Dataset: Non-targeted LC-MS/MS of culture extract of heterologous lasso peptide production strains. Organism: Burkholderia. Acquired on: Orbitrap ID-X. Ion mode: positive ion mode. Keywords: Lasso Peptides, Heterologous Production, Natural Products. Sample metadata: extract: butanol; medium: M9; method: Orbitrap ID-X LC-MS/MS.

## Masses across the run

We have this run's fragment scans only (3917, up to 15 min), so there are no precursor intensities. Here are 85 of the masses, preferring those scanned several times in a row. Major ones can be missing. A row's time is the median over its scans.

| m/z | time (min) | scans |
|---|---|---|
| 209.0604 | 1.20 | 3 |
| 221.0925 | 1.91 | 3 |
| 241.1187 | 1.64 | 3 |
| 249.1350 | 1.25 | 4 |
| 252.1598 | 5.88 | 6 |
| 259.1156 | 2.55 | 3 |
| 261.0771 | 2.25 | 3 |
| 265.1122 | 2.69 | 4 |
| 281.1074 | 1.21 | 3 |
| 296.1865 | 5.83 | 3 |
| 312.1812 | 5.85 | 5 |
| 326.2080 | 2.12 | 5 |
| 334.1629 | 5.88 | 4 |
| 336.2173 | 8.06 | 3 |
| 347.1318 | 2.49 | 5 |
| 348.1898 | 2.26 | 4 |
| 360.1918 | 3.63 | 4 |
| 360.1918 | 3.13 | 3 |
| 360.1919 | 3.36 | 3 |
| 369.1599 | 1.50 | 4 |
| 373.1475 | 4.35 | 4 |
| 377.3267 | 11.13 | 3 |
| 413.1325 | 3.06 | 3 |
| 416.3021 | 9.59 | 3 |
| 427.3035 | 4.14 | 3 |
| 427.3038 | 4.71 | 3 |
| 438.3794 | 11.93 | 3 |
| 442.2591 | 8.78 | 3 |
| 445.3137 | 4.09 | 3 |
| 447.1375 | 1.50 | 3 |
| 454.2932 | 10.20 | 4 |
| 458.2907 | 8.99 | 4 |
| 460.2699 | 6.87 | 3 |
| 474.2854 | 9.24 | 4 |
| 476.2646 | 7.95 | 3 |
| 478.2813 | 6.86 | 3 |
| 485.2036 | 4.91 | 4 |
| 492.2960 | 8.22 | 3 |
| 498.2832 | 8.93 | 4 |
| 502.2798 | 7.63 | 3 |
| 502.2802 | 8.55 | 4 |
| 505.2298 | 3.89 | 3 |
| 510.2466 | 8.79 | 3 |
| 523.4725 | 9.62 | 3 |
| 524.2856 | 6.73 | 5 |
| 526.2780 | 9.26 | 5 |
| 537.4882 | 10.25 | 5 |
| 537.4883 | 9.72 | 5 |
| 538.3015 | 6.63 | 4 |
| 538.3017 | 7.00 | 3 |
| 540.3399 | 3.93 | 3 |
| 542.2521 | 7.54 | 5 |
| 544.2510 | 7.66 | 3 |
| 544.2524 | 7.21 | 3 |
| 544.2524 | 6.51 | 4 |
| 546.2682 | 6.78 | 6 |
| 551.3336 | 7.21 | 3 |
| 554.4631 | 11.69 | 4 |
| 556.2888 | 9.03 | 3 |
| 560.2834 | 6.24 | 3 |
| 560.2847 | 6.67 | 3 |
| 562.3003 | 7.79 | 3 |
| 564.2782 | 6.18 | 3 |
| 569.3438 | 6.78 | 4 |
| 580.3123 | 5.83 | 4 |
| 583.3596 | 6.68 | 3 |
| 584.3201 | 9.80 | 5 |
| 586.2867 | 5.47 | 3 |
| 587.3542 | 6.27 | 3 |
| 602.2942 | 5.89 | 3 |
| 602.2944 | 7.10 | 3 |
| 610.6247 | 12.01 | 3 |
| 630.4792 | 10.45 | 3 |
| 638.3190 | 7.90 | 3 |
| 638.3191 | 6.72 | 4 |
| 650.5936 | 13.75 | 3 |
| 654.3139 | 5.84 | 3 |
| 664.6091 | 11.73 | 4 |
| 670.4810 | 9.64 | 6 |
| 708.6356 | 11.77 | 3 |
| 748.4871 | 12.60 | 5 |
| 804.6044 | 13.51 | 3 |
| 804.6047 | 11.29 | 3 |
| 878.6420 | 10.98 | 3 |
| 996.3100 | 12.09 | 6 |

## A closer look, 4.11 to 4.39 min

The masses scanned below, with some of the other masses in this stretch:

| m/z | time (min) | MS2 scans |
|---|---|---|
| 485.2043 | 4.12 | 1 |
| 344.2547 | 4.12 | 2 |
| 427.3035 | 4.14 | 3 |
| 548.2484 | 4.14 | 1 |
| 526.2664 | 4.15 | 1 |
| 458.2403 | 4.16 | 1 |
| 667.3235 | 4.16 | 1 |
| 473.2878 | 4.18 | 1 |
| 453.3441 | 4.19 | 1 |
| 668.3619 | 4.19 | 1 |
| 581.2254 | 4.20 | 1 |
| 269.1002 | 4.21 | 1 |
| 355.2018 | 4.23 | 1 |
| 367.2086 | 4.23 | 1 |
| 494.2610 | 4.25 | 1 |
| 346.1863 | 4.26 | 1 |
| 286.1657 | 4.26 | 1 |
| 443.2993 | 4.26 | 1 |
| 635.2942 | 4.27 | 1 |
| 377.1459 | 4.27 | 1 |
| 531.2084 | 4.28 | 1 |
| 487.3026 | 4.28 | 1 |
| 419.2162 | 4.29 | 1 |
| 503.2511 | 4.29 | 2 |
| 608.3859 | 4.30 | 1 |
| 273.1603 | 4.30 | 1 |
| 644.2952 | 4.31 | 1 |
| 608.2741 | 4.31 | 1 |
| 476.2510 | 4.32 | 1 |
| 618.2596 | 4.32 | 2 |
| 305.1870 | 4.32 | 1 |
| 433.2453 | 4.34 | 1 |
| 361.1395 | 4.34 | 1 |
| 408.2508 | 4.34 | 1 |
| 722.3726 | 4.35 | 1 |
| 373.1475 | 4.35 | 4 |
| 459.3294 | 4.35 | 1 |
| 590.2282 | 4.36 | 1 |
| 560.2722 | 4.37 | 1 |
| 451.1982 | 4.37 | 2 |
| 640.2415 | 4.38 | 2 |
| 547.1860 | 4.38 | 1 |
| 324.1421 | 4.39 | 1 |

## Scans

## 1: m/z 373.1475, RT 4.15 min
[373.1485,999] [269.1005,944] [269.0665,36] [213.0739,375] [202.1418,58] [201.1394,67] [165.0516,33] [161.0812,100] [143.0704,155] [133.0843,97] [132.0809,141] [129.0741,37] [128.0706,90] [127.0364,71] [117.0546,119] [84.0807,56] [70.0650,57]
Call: By mass alone: 143.0704 C7H11O3+, 132.0809 C9H10N+, 128.0706 C6H10NO2+, 117.0546 C5H9O3+, 84.0807 C5H10N+, 70.0650 C4H8N+.

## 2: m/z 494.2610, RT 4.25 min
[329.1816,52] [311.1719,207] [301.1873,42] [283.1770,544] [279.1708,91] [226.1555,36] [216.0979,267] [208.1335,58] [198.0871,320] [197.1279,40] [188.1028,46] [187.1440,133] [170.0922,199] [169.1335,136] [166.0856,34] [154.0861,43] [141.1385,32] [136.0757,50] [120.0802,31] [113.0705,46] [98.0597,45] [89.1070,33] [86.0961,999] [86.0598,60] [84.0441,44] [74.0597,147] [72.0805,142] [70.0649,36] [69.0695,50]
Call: Tentative composition C23H36N5O7+. Another ion of the same compound would help confirm this.
Peak assignments: m/z 69.0695 C5H9+; m/z 72.0805 C4H10N+; m/z 74.0597 C3H8NO+; m/z 84.0441 C4H6NO+; m/z 86.0598 C4H8NO+; m/z 86.0961 C5H12N+; m/z 98.0597 C5H8NO+; m/z 113.0705 C5H9N2O+; m/z 136.0757 C8H10NO+; m/z 154.0861 C8H12NO2+; m/z 169.1335 C9H17N2O+; m/z 170.0922 C7H12N3O2+; m/z 187.1440 C9H19N2O2+; m/z 188.1028 C7H14N3O3+; m/z 198.0871 C8H12N3O3+; m/z 208.1335 C12H18NO2+; m/z 216.0979 C8H14N3O4+; m/z 279.1708 C15H23N2O3+; m/z 283.1770 C13H23N4O3+; m/z 301.1873 C13H25N4O4+; m/z 311.1719 C14H23N4O4+; m/z 329.1816 C14H25N4O5+

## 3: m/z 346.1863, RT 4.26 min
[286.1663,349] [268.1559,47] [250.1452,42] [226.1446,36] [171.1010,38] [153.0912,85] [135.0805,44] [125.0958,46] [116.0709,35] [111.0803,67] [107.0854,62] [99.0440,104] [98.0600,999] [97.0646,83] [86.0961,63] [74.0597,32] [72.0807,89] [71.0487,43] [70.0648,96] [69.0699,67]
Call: Ion C16H28NO7+, likely [M+H]+ of C16H27NO7; structure open.
Peak assignments: m/z 69.0699 C5H9+; m/z 70.0648 C4H8N+; m/z 71.0487 C4H7O+; m/z 72.0807 C4H10N+; m/z 86.0961 C5H12N+; m/z 97.0646 C6H9O+; m/z 98.0600 C5H8NO+; m/z 99.0440 C5H7O2+; m/z 107.0854 C8H11+; m/z 111.0803 C7H11O+; m/z 125.0958 C8H13O+; m/z 135.0805 C9H11O+; m/z 153.0912 C9H13O2+

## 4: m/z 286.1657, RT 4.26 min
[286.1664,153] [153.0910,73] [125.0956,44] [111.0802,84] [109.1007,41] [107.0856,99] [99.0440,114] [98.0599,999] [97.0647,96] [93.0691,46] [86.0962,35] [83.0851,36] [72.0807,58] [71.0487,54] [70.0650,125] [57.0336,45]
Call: Ion formula C14H24NO5+; adduct and structure open.
Peak assignments: m/z 57.0336 C3H5O+; m/z 70.0650 C4H8N+; m/z 71.0487 C4H7O+; m/z 72.0807 C4H10N+; m/z 93.0691 C7H9+; m/z 97.0647 C6H9O+; m/z 98.0599 C5H8NO+; m/z 99.0440 C5H7O2+; m/z 107.0856 C8H11+; m/z 109.1007 C8H13+; m/z 111.0802 C7H11O+; m/z 125.0956 C8H13O+; m/z 153.0910 C9H13O2+; m/z 286.1664 precursor

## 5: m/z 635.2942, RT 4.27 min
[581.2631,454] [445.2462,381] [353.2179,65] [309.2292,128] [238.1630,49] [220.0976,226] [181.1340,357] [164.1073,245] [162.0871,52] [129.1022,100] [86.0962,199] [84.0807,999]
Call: Neutral losses: 3 H2O to 581.2631. By mass alone: 164.1073 C10H14NO+, 129.1022 C6H13N2O+, 86.0962 C5H12N+, 84.0807 C5H10N+. Possible markers: 86.0962 (leucine or isoleucine immonium), 84.0807 (lysine or pipecolate immonium).

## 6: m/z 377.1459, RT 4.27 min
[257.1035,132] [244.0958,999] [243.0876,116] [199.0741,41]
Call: Formula candidates: C17H21N4O6+ 0.71. Top candidate: [M+H]+ of C17H20N4O6. If C17H21N4O6+: fragments: 257.1035 C13H13N4O2+, 244.0958 C14H14NO3+, 243.0876 C12H11N4O2+.

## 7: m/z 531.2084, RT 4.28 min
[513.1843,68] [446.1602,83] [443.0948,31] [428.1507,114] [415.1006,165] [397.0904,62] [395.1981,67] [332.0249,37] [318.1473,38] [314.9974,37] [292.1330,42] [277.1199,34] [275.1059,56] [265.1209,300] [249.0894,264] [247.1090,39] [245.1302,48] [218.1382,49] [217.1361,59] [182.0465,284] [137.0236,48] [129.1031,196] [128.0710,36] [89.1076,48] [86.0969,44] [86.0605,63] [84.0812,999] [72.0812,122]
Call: By mass alone: 86.0605 C4H8NO+, 84.0812 C5H10N+, 72.0812 C4H10N+. Possible markers: 84.0812 (lysine or pipecolate immonium).

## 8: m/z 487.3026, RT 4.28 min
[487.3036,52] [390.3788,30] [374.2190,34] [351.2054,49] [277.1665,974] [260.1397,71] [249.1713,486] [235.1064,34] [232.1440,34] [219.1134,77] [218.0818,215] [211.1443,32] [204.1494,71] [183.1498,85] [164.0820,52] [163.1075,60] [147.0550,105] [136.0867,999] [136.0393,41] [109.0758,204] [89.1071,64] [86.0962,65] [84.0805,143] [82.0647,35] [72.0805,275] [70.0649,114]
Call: By mass alone: 163.1075 C6H15N2O3+, 136.0867 C7H10N3+, 109.0758 C6H9N2+, 89.1071 C4H13N2+, 86.0962 C5H12N+, 84.0805 C5H10N+, 72.0805 C4H10N+, 70.0649 C4H8N+.

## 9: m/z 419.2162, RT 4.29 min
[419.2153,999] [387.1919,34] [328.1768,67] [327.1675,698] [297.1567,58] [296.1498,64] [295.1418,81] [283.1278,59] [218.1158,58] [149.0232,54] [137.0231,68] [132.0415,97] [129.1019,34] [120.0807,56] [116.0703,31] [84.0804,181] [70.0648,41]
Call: By mass alone: 120.0807 C8H10N+, 84.0804 C5H10N+, 70.0648 C4H8N+. Possible markers: 84.0804 (lysine or pipecolate immonium). Formula candidates: C20H32N2NaO6+ 0.13.

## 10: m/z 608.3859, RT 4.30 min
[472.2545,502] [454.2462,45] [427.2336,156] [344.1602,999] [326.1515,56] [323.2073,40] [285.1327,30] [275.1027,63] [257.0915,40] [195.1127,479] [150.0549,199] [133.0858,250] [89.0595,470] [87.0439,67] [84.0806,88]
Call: Tentative composition C26H58NO14+. A better scan would help confirm this. Some main peaks are unassigned, so the spectrum may be mixed.

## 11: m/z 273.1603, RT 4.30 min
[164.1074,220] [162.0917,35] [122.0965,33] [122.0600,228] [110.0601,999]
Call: Ion C16H21N2O2+, likely [M+H]+ of C16H20N2O2; structure open.
Possible structures for C16H20N2O2 [M+H]+ (probability): 0.10 4-[4-(4-aminophenoxy)butoxy]aniline, Nc1ccc(OCCCCOc2ccc(N)cc2)cc1; 0.90 something else
Peak assignments: m/z 110.0601 C6H8NO+; m/z 122.0600 C7H8NO+; m/z 164.1074 C10H14NO+

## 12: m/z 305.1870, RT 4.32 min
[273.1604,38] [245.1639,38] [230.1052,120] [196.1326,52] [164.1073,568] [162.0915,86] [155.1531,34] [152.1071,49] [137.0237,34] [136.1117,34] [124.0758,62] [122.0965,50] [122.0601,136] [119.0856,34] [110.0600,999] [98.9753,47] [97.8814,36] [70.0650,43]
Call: Formula candidates: C17H25N2O3+ 0.75. Top candidate: [M+H]+ of C17H24N2O3. If C17H25N2O3+: fragment formulas: 196.1326 C11H18NO2+, 164.1073 C10H14NO+, 162.0915 C10H12NO+, 152.1071 C9H14NO+, 124.0758 C7H10NO+, 122.0965 C8H12N+, 122.0601 C7H8NO+, 110.0600 C6H8NO+, 70.0650 C4H8N+.

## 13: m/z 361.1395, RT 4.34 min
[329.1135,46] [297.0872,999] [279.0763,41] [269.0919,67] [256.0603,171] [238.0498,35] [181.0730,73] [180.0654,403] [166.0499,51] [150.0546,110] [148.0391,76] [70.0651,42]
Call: Tentative composition C18H21N2O6+.
Peak assignments: m/z 70.0651 C4H8N+; m/z 148.0391 C8H6NO2+; m/z 150.0546 C8H8NO2+; m/z 166.0499 C8H8NO3+; m/z 180.0654 C9H10NO3+; m/z 256.0603 C14H10NO4+; m/z 269.0919 C15H13N2O3+ loss of C3H8O3; m/z 279.0763 C16H11N2O3+; m/z 297.0872 C16H13N2O4+; m/z 329.1135 C17H17N2O5+ loss of CH4O

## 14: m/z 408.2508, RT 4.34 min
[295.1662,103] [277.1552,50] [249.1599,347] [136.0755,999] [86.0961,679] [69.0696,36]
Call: [M+H]+ of C21H33N3O5; a weak lead is Tyr-Leu-Ile, CCC(C)C(NC(=O)C(CC(C)C)NC(=O)C(N)Cc1ccc(O)cc1)C(=O)O or something close to it.
Possible structures for C21H33N3O5 [M+H]+ (probability): 0.04 Tyr-Leu-Leu, CC(C)CC(NC(=O)C(CC(C)C)NC(=O)C(N)Cc1ccc(O)cc1)C(=O)O; 0.04 Tyr-Leu-Ile, CCC(C)C(NC(=O)C(CC(C)C)NC(=O)C(N)Cc1ccc(O)cc1)C(=O)O; 0.03 Neurotensin 11-13, CCC(C)C(NC(=O)C(N)Cc1ccc(O)cc1)C(=O)NC(CC(C)C)C(=O)O; 0.03 Leu-Tyr-Ile, CCC(C)C(NC(=O)C(Cc1ccc(O)cc1)NC(=O)C(N)CC(C)C)C(=O)O; 0.86 something else
Peak assignments: m/z 86.0961 C5H12N+; m/z 136.0755 C8H10NO+; m/z 249.1599 C14H21N2O2+; m/z 277.1552 C15H21N2O3+; m/z 295.1662 C15H23N2O4+

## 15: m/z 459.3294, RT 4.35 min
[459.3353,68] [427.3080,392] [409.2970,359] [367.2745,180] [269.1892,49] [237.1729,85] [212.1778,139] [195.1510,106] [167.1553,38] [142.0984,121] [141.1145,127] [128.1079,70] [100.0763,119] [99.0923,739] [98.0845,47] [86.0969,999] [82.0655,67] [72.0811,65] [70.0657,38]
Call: By mass alone: 100.0763 C5H10NO+, 99.0923 C5H11N2+, 86.0969 C5H12N+, 82.0655 C5H8N+, 72.0811 C4H10N+. Possible markers: 86.0969 (leucine or isoleucine immonium).

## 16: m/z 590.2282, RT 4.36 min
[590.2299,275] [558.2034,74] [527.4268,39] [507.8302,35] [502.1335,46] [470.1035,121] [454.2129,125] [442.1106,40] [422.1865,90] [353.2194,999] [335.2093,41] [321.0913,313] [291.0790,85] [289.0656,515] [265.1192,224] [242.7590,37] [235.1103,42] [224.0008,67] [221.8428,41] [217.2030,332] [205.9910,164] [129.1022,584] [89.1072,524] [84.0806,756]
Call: By mass alone: 129.1022 C6H13N2O+, 89.1072 C4H13N2+, 84.0806 C5H10N+. Possible markers: 84.0806 (lysine or pipecolate immonium).

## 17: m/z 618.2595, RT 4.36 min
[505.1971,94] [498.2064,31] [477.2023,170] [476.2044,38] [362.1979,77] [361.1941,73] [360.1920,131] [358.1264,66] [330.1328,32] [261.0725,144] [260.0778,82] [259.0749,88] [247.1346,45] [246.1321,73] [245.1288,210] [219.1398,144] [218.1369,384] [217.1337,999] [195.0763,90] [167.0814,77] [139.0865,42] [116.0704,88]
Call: Ion C29H40N5O8S+, likely [M+H]+ of C29H39N5O8S; structure open. A better scan would help confirm this.
Possible structures for C29H39N5O8S [M+H]+ (probability): 0.10 CS(=O)CCC(NC(=O)C1CCC(=O)N1)C(=O)N1CCCC1C(=O)NC(Cc1ccccc1)C(=O)N1CCCC1C(=O)O (in silico); 0.90 something else
Peak assignments: m/z 116.0704 C5H10NO2+; m/z 139.0865 C7H11N2O+; m/z 167.0814 C8H11N2O2+; m/z 195.0763 C9H11N2O3+; m/z 217.1337 C13H17N2O+; m/z 245.1288 C14H17N2O2+; m/z 260.0778 C11H10N5O3+; m/z 358.1264 C11H24N3O8S+; m/z 505.1971 C28H29N2O7+

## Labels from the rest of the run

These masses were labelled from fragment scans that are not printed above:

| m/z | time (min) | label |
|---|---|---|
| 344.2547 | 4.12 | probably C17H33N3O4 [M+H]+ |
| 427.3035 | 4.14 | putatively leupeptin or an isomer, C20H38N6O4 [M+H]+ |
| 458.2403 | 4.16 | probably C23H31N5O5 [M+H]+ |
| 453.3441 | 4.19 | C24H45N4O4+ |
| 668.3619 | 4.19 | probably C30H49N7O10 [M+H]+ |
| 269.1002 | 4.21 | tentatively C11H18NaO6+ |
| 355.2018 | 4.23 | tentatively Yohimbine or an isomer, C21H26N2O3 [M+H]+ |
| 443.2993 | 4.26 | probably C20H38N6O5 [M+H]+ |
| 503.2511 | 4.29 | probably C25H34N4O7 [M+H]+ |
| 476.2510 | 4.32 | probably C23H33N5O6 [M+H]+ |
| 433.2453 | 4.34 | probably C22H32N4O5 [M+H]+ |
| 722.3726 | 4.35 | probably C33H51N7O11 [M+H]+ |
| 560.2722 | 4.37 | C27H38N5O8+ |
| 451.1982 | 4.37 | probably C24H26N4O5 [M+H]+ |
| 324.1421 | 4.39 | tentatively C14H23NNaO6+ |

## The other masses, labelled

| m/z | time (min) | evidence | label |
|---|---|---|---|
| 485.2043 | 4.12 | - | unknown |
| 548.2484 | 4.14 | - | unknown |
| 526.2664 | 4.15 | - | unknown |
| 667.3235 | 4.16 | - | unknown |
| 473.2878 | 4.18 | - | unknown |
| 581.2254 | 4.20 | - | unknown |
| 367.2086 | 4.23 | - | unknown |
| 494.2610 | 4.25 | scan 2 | tentatively C23H36N5O7+ |
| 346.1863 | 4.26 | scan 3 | probably C16H27NO7 [M+H]+ |
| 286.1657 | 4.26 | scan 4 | C14H24NO5+ |
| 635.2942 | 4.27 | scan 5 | unknown |
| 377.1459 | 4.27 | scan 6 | unknown |
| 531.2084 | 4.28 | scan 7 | unknown |
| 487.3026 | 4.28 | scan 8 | unknown |
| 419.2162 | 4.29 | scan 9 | unknown |
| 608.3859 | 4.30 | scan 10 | tentatively C26H58NO14+ (the spectrum may be mixed) |
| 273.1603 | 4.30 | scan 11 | probably C16H20N2O2 [M+H]+ |
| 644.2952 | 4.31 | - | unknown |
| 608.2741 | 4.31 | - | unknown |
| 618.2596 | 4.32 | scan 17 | probably C29H39N5O8S [M+H]+ |
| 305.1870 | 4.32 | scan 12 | unknown |
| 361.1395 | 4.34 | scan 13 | tentatively C18H21N2O6+ |
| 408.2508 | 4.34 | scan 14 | tentatively Tyr-Leu-Ile or an isomer, C21H33N3O5 [M+H]+ |
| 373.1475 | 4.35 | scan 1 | unknown |
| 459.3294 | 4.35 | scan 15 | unknown |
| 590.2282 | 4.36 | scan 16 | unknown |
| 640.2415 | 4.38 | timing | probably [M+Na]+ of the molecule that gives 618.2596 (C29H39N5O8S) |
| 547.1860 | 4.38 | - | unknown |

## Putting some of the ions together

- At 4.32 min, 2 masses probably come from one molecule, C29H39N5O8S: 618.2596 [M+H]+ and 640.2415 [M+Na]+.